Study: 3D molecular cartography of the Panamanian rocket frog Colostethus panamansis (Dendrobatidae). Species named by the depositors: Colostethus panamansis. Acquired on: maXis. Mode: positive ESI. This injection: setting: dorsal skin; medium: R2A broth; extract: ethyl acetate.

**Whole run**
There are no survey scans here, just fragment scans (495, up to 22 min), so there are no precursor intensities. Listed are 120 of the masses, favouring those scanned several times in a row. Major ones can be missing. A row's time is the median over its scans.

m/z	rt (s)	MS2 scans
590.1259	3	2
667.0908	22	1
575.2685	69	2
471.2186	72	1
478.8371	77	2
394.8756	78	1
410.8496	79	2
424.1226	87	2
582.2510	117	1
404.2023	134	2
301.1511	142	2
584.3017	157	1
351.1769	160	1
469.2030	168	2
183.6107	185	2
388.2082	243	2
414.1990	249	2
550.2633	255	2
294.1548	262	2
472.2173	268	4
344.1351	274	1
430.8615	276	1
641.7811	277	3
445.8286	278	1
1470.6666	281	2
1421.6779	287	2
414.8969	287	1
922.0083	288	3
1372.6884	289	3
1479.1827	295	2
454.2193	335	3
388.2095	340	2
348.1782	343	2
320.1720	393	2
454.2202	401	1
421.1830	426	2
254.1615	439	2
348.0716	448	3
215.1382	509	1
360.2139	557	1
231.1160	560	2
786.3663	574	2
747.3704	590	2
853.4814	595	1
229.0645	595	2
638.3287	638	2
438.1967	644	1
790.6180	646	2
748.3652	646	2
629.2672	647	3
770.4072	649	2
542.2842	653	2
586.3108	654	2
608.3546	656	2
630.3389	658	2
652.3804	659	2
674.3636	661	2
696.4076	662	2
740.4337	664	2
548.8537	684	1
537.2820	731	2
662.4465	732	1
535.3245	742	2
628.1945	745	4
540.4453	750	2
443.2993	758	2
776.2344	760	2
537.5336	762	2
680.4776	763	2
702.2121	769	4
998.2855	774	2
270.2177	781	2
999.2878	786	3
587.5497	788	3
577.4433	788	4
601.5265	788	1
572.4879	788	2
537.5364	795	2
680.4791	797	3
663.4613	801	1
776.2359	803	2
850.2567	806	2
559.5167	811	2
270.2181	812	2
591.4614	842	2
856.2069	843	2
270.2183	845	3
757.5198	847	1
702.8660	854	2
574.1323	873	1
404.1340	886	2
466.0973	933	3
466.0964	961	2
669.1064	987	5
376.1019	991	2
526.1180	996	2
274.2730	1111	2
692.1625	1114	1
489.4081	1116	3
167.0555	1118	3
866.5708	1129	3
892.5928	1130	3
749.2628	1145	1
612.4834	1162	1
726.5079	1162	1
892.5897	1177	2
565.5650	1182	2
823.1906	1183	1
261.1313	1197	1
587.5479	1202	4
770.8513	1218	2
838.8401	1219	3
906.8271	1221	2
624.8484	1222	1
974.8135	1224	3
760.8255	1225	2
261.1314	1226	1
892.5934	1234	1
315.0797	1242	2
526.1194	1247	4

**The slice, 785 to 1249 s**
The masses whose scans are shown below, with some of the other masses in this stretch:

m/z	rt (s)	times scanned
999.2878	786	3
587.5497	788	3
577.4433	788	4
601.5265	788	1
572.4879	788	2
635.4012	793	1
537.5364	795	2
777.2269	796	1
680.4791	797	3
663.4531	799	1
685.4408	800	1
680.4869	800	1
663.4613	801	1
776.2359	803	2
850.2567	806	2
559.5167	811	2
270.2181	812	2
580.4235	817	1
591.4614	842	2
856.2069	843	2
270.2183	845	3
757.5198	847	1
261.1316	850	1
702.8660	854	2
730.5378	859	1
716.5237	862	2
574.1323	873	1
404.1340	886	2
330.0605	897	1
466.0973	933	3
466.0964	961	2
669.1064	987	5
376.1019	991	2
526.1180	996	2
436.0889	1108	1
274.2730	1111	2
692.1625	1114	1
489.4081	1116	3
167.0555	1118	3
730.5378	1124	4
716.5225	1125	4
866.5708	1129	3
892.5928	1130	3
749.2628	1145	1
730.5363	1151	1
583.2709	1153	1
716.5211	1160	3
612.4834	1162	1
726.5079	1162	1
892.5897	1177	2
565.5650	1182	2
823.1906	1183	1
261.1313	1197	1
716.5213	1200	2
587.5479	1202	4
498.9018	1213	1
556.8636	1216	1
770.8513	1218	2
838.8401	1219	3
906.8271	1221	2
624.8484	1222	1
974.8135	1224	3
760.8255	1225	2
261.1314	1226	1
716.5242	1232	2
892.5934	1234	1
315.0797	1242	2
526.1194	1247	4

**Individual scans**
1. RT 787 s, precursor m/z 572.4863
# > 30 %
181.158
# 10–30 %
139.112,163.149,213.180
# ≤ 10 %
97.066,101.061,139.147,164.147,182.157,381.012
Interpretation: Ion formula probably C33H66NO6+. Likely class: Glycerolipids. This ion alone may not settle the call.
Peaks:
  97.066: C6H9O+
  101.061: C5H9O2+
  139.112: C9H15O+
  139.147: C10H19+
  163.149: C12H19+
  181.158: C12H21O+

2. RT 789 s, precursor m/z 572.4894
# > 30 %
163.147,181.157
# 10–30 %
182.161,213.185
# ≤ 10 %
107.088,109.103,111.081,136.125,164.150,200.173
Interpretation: Ion formula probably C33H66NO6+. This ion alone may not settle the call.
Peaks:
  111.081: C7H11O+
  163.147: C12H19+
  181.157: C12H21O+
  213.185: C13H25O2+

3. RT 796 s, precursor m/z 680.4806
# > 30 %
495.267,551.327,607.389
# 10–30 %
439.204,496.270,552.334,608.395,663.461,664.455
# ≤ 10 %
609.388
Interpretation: Likely Tris(2,4-di-tert-butylphenyl)phosphate, CC(C)(C)c1ccc(OP(=O)(Oc2ccc(C(C)(C)C)cc2C(C)(C)C)Oc2ccc(C(C)(C)C)cc2C(C)(C)C)c(C(C)(C)C)c1 (C42H63O4P, [M+NH4]+).
Peaks:
  439.204: C26H32O4P+
  495.267: C30H40O4P+
  551.327: C34H48O4P+
  607.389: C38H56O4P+ (C4H11N lost)
  663.461: C42H64O4P+ (NH3 lost)
  664.455: C41H63NO4P+ (CH4 lost)
Ranked candidates for C42H63O4P [M+NH4]+:
  0.78 Tris(2,4-di-tert-butylphenyl)phosphate, CC(C)(C)c1ccc(OP(=O)(Oc2ccc(C(C)(C)C)cc2C(C)(C)C)Oc2ccc(C(C)(C)C)cc2C(C)(C)C)c(C(C)(C)C)c1
  0.22 not listed

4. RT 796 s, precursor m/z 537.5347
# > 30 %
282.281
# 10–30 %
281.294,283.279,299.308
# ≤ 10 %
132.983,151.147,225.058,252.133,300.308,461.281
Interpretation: [M+H]+ of C34H68N2O2; a weak lead is N-[2-(hexadecanoylamino)ethyl]hexadecanamide, CCCCCCCCCCCCCCCC(=O)NCCNC(=O)CCCCCCCCCCCCCCC or something close to it. This scan alone may not settle the call.
Peaks:
  281.294: C18H37N2+
  282.281: C18H36NO+
  299.308: C18H39N2O+

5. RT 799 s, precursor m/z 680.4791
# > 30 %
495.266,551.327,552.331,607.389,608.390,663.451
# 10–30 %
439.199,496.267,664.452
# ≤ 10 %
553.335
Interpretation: Ion formula probably C42H67NO4P+. Likely class: Organic phosphoric acids and derivatives.
Peaks:
  439.199: C26H32O4P+
  495.266: C30H40O4P+
  551.327: C34H48O4P+
  607.389: C38H56O4P+ (C4H11N lost)
  663.451: C42H64O4P+ (NH3 lost)
  664.452: C41H63NO4P+ (CH4 lost)

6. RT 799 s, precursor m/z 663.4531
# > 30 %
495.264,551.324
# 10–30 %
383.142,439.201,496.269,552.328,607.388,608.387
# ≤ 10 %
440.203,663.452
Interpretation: Elutes with scan 3, and together they fit one molecule, C42H63O4P, as [M+NH4]+ there and [M+H]+ here. [M+H]+ of Tris(2,4-di-tert-butylphenyl)phosphate (C42H63O4P); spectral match. CC(C)(C)c1ccc(OP(=O)(Oc2ccc(C(C)(C)C)cc2C(C)(C)C)Oc2ccc(C(C)(C)C)cc2C(C)(C)C)c(C(C)(C)C)c1.
Peaks:
  383.142: C22H24O4P+
  439.201: C26H32O4P+
  495.264: C30H40O4P+
  607.388: C38H56O4P+ (C4H8 lost)
  663.452: precursor

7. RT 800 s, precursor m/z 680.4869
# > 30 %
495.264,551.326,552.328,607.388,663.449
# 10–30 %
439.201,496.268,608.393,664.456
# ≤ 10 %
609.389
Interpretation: Ion formula probably C42H67NO4P+.
Peaks:
  439.201: C26H32O4P+
  495.264: C30H40O4P+
  551.326: C34H48O4P+
  607.388: C38H56O4P+ (C4H11N lost)
  663.449: C42H64O4P+ (NH3 lost)

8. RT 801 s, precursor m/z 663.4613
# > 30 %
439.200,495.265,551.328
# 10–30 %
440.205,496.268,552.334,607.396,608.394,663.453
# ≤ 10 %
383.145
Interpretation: Likely Tris(2,4-di-tert-butylphenyl)phosphate, CC(C)(C)c1ccc(OP(=O)(Oc2ccc(C(C)(C)C)cc2C(C)(C)C)Oc2ccc(C(C)(C)C)cc2C(C)(C)C)c(C(C)(C)C)c1 (C42H63O4P, [M+H]+).
Peaks:
  383.145: C22H24O4P+
  439.200: C26H32O4P+
  495.265: C30H40O4P+
  551.328: C34H48O4P+
  607.396: C38H56O4P+ (C4H8 lost)
  663.453: precursor
Ranked candidates for C42H63O4P [M+H]+:
  0.83 Tris(2,4-di-tert-butylphenyl)phosphate, CC(C)(C)c1ccc(OP(=O)(Oc2ccc(C(C)(C)C)cc2C(C)(C)C)Oc2ccc(C(C)(C)C)cc2C(C)(C)C)c(C(C)(C)C)c1
  0.17 not listed

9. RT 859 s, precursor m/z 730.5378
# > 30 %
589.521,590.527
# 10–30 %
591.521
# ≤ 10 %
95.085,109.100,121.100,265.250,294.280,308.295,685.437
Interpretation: [M+H]+ of PE 35:2, C40H76NO8P (rule-based lipid annotation).
Peaks:
  95.085: C7H11+
  109.100: C8H13+
  121.100: C9H13+
  265.250: C18H33O+
  294.280: C19H36NO+
  308.295: C20H38NO+
  589.521: C38H69O4+

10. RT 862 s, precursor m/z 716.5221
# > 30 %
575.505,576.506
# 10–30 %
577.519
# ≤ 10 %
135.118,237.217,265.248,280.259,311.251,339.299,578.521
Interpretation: phosphatidylethanolamine; PE 34:2; C39H74NO8P; [M+H]+.
Peaks:
  135.118: C10H15+
  575.505: C37H67O4+
  577.519: C37H69O4+

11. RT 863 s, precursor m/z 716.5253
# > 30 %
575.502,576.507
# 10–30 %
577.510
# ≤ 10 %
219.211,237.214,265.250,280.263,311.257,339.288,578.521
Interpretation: Lipid: PE 34:2 (C39H74NO8P, [M+H]+).
Peaks:
  219.211: C16H27+
  265.250: C18H33O+
  311.257: C19H35O3+
  575.502: C37H67O4+

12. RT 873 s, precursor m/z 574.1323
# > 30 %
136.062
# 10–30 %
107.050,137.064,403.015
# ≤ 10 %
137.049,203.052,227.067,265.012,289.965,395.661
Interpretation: Ion formula probably C19H25N7O12P+.
Ranked candidates for C19H24N7O12P [M+H]+:
  0.38 Nc1ncnc2c1ncn2C1OC(CO)C(OP(=O)(O)OCC2OC(n3ccc(=O)[nH]c3=O)C(O)C2O)C1O
  0.05 Uridylyladenosine, Nc1ncnc2c1ncn2C1OC(COP(=O)(O)OC2C(CO)OC(n3ccc(=O)[nH]c3=O)C2O)C(O)C1O
  0.04 Nc1ncnc2c1ncn2C1OC(COP(=O)(O)OC2C(O)C(CO)OC2n2ccc(O)nc2=O)C(O)C1O
  0.53 not listed

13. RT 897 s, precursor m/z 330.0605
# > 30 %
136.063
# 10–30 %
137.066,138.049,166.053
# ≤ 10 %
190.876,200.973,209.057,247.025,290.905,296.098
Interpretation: Ion formula probably C10H13N5O6P+.

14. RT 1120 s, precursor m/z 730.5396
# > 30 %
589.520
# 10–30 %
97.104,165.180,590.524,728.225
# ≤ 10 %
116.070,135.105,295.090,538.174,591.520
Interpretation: Level 3: PE 35:2 | C40H76NO8P | [M+H]+.
Peaks:
  116.070: C5H10NO2+
  589.520: C38H69O4+

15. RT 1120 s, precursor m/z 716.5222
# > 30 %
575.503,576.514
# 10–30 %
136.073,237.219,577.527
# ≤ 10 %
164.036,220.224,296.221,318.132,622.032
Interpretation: Level 3: PE 34:2 | C39H74NO8P | [M+H]+.
Peaks:
  164.036: C8H6NO3+
  237.219: C16H29O+
  296.221: C17H30NO3+
  575.503: C37H67O4+

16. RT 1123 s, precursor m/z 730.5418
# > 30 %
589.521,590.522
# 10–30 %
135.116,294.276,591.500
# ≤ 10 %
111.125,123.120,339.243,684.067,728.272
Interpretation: [M+H]+ of PE 35:2, C40H76NO8P (rule-based lipid annotation). Sum composition; the individual chains are not resolved.
Peaks:
  135.116: C10H15+
  294.276: C19H36NO+
  589.521: C38H69O4+
  591.500: C37H67O5+

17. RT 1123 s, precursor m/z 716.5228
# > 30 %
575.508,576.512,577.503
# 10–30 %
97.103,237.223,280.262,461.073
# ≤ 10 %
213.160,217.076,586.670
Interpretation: phosphatidylethanolamine; PE 34:2; C39H74NO8P; [M+H]+.
Peaks:
  97.103: C7H13+
  237.223: C16H29O+
  280.262: C18H34NO+
  575.508: C37H67O4+

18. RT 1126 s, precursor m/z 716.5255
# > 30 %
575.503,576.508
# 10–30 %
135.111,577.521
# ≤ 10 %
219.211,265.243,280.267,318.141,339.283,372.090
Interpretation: Level 3: PE 34:2 | C39H74NO8P | [M+H]+.
Peaks:
  219.211: C16H27+
  280.267: C18H34NO+
  575.503: C37H67O4+
  577.521: C37H69O4+

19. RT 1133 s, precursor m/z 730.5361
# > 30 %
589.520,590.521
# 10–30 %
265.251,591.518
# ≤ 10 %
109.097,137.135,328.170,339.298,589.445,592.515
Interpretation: PE 35:2, C40H76NO8P, [M+H]+; phosphatidylethanolamine by its class-specific fragments.
Peaks:
  265.251: C18H33O+
  589.520: C38H69O4+

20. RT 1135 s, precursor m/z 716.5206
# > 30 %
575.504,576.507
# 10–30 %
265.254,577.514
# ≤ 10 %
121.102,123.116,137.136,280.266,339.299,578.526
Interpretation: Fragments are those of a phosphatidylethanolamine. Mass fits PE 34:2, C39H74NO8P, as [M+H]+.
Peaks:
  121.102: C9H13+
  123.116: C9H15+
  265.254: C18H33O+
  280.266: C18H34NO+
  575.504: C37H67O4+

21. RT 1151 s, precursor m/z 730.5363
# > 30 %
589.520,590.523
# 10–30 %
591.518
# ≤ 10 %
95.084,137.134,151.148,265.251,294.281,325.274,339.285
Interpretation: Level 3: PE 35:2 | C40H76NO8P | [M+H]+.
Peaks:
  137.134: C10H17+
  151.148: C11H19+
  265.251: C18H33O+
  294.281: C19H36NO+
  589.520: C38H69O4+

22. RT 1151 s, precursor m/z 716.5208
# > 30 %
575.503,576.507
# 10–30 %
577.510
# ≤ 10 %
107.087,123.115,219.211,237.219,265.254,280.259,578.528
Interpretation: phosphatidylethanolamine; PE 34:2; C39H74NO8P; [M+H]+.
Peaks:
  123.115: C9H15+
  265.254: C18H33O+
  575.503: C37H67O4+

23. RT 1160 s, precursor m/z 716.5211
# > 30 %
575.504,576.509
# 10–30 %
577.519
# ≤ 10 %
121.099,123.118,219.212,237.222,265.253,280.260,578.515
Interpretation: [M+H]+ of PE 34:2, C39H74NO8P (rule-based lipid annotation).
Peaks:
  121.099: C9H13+
  219.212: C16H27+
  237.222: C16H29O+
  265.253: C18H33O+
  575.504: C37H67O4+
  577.519: C37H69O4+

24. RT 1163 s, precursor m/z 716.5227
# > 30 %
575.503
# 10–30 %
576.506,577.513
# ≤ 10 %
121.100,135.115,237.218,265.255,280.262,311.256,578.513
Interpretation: Level 3: PE 34:2 | C39H74NO8P | [M+H]+.
Peaks:
  121.100: C9H13+
  265.255: C18H33O+
  280.262: C18H34NO+
  575.503: C37H67O4+

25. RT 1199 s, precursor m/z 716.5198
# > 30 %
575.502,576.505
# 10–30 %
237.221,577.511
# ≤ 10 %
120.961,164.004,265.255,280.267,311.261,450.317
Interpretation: phosphatidylethanolamine; PE 34:2; C39H74NO8P; [M+H]+.
Peaks:
  237.221: C16H29O+
  265.255: C18H33O+
  450.317: C26H44NO5+
  575.502: C37H67O4+

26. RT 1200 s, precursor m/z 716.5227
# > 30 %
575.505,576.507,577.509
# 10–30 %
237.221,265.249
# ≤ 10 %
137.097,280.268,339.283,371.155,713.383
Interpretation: phosphatidylethanolamine; PE 34:2; C39H74NO8P; [M+H]+. Sum composition; the individual chains are not resolved.
Peaks:
  137.097: C9H13O+
  237.221: C16H29O+
  575.505: C37H67O4+

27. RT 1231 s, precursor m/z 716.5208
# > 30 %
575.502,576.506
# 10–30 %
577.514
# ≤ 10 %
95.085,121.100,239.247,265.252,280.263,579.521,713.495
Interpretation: Fragments are those of a phosphatidylethanolamine. Mass fits PE 34:2, C39H74NO8P, as [M+H]+.
Peaks:
  121.100: C9H13+
  265.252: C18H33O+
  280.263: C18H34NO+
  575.502: C37H67O4+

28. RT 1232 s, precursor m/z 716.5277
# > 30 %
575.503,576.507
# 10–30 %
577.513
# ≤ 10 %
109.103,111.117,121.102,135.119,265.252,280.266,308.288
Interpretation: Likely formula C39H74NO8P ([M+H]+, ion C39H75NO8P+).
Peaks:
  109.103: C8H13+
  111.117: C8H15+
  121.102: C9H13+
  265.252: C18H33O+
  280.266: C18H34NO+
  575.503: C37H67O4+

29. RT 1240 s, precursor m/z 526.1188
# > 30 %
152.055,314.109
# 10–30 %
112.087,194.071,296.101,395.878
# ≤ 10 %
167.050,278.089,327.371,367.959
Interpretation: Formula candidates: C26H24NO9S+ 0.09. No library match.

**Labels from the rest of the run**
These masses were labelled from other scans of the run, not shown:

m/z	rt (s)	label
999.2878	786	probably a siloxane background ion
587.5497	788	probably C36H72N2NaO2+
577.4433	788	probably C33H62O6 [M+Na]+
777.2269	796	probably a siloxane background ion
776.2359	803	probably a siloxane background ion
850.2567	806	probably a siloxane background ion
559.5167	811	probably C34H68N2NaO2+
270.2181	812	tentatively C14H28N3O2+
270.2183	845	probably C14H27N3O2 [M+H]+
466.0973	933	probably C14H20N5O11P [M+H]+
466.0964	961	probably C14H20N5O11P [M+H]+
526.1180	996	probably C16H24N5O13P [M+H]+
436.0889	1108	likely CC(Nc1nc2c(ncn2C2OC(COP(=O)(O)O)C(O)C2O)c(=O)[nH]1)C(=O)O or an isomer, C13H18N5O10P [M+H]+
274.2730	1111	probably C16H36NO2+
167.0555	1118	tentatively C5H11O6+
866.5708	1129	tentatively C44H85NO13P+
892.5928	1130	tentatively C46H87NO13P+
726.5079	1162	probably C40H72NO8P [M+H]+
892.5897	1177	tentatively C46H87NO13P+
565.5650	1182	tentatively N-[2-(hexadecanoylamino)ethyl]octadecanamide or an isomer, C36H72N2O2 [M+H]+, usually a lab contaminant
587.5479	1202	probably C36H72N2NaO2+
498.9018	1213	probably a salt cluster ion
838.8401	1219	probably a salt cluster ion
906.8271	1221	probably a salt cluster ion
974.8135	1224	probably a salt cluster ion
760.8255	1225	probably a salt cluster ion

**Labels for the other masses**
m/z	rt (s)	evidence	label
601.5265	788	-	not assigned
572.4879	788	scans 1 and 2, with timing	probably [M+NH4]+ of the molecule that gives 577.4433 (C33H62O6)
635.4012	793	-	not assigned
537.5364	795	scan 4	tentatively N-[2-(hexadecanoylamino)ethyl]hexadecanamide or an isomer, C34H68N2O2 [M+H]+, usually a lab contaminant
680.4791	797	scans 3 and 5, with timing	probably [M+NH4]+ of the molecule that gives 663.4531 (putatively Tris(2,4-di-tert-butylphenyl)phosphate), usually a lab contaminant
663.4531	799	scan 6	putatively Tris(2,4-di-tert-butylphenyl)phosphate, C42H63O4P [M+H]+, usually a lab contaminant
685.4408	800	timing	probably [M+Na]+ of the molecule that gives 663.4613 (likely Tris(2,4-di-tert-butylphenyl)phosphate), usually a lab contaminant
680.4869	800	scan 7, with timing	probably [M+NH4]+ of the molecule that gives 663.4613 (likely Tris(2,4-di-tert-butylphenyl)phosphate), usually a lab contaminant
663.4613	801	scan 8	likely Tris(2,4-di-tert-butylphenyl)phosphate, C42H63O4P [M+H]+, usually a lab contaminant
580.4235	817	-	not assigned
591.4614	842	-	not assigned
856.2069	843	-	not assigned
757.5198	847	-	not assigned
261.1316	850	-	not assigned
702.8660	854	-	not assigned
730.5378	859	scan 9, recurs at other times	PE 35:2, C40H76NO8P [M+H]+ (perhaps background, or a peak's tail)
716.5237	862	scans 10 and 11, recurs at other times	PE 34:2, C39H74NO8P [M+H]+ (perhaps background, or a peak's tail)
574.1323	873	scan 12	tentatively C19H25N7O12P+
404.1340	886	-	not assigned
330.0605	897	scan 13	tentatively C10H13N5O6P+
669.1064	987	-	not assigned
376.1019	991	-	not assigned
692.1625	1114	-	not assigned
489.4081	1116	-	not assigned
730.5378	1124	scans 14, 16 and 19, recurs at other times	PE 35:2, C40H76NO8P [M+H]+ (perhaps background, or a peak's tail)
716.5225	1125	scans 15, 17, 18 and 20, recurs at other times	PE 34:2, C39H74NO8P [M+H]+ (perhaps background, or a peak's tail)
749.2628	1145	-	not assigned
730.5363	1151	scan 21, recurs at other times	PE 35:2, C40H76NO8P [M+H]+ (perhaps background, or a peak's tail)
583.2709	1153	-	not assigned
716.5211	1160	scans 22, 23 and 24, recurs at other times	PE 34:2, C39H74NO8P [M+H]+ (perhaps background, or a peak's tail)
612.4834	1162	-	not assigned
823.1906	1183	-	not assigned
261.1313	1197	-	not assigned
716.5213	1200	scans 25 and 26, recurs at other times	PE 34:2, C39H74NO8P [M+H]+ (perhaps background, or a peak's tail)
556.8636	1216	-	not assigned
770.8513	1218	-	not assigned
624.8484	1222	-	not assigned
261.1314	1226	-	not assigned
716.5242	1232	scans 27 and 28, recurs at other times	PE 34:2, C39H74NO8P [M+H]+ (perhaps background, or a peak's tail)
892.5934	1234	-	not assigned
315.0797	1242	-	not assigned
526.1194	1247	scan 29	not assigned

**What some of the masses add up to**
- At 788 s, 2 masses probably come from one molecule, C33H62O6: 577.4433 [M+Na]+ and 572.4879 [M+NH4]+.
- At 799 s, 2 masses probably come from one molecule, putatively Tris(2,4-di-tert-butylphenyl)phosphate (C42H63O4P), usually a lab contaminant: 663.4531 [M+H]+ and 680.4791 [M+NH4]+.
- At 801 s, 3 masses probably come from one molecule, likely Tris(2,4-di-tert-butylphenyl)phosphate (C42H63O4P), usually a lab contaminant: 663.4613 [M+H]+, 685.4408 [M+Na]+ and 680.4869 [M+NH4]+.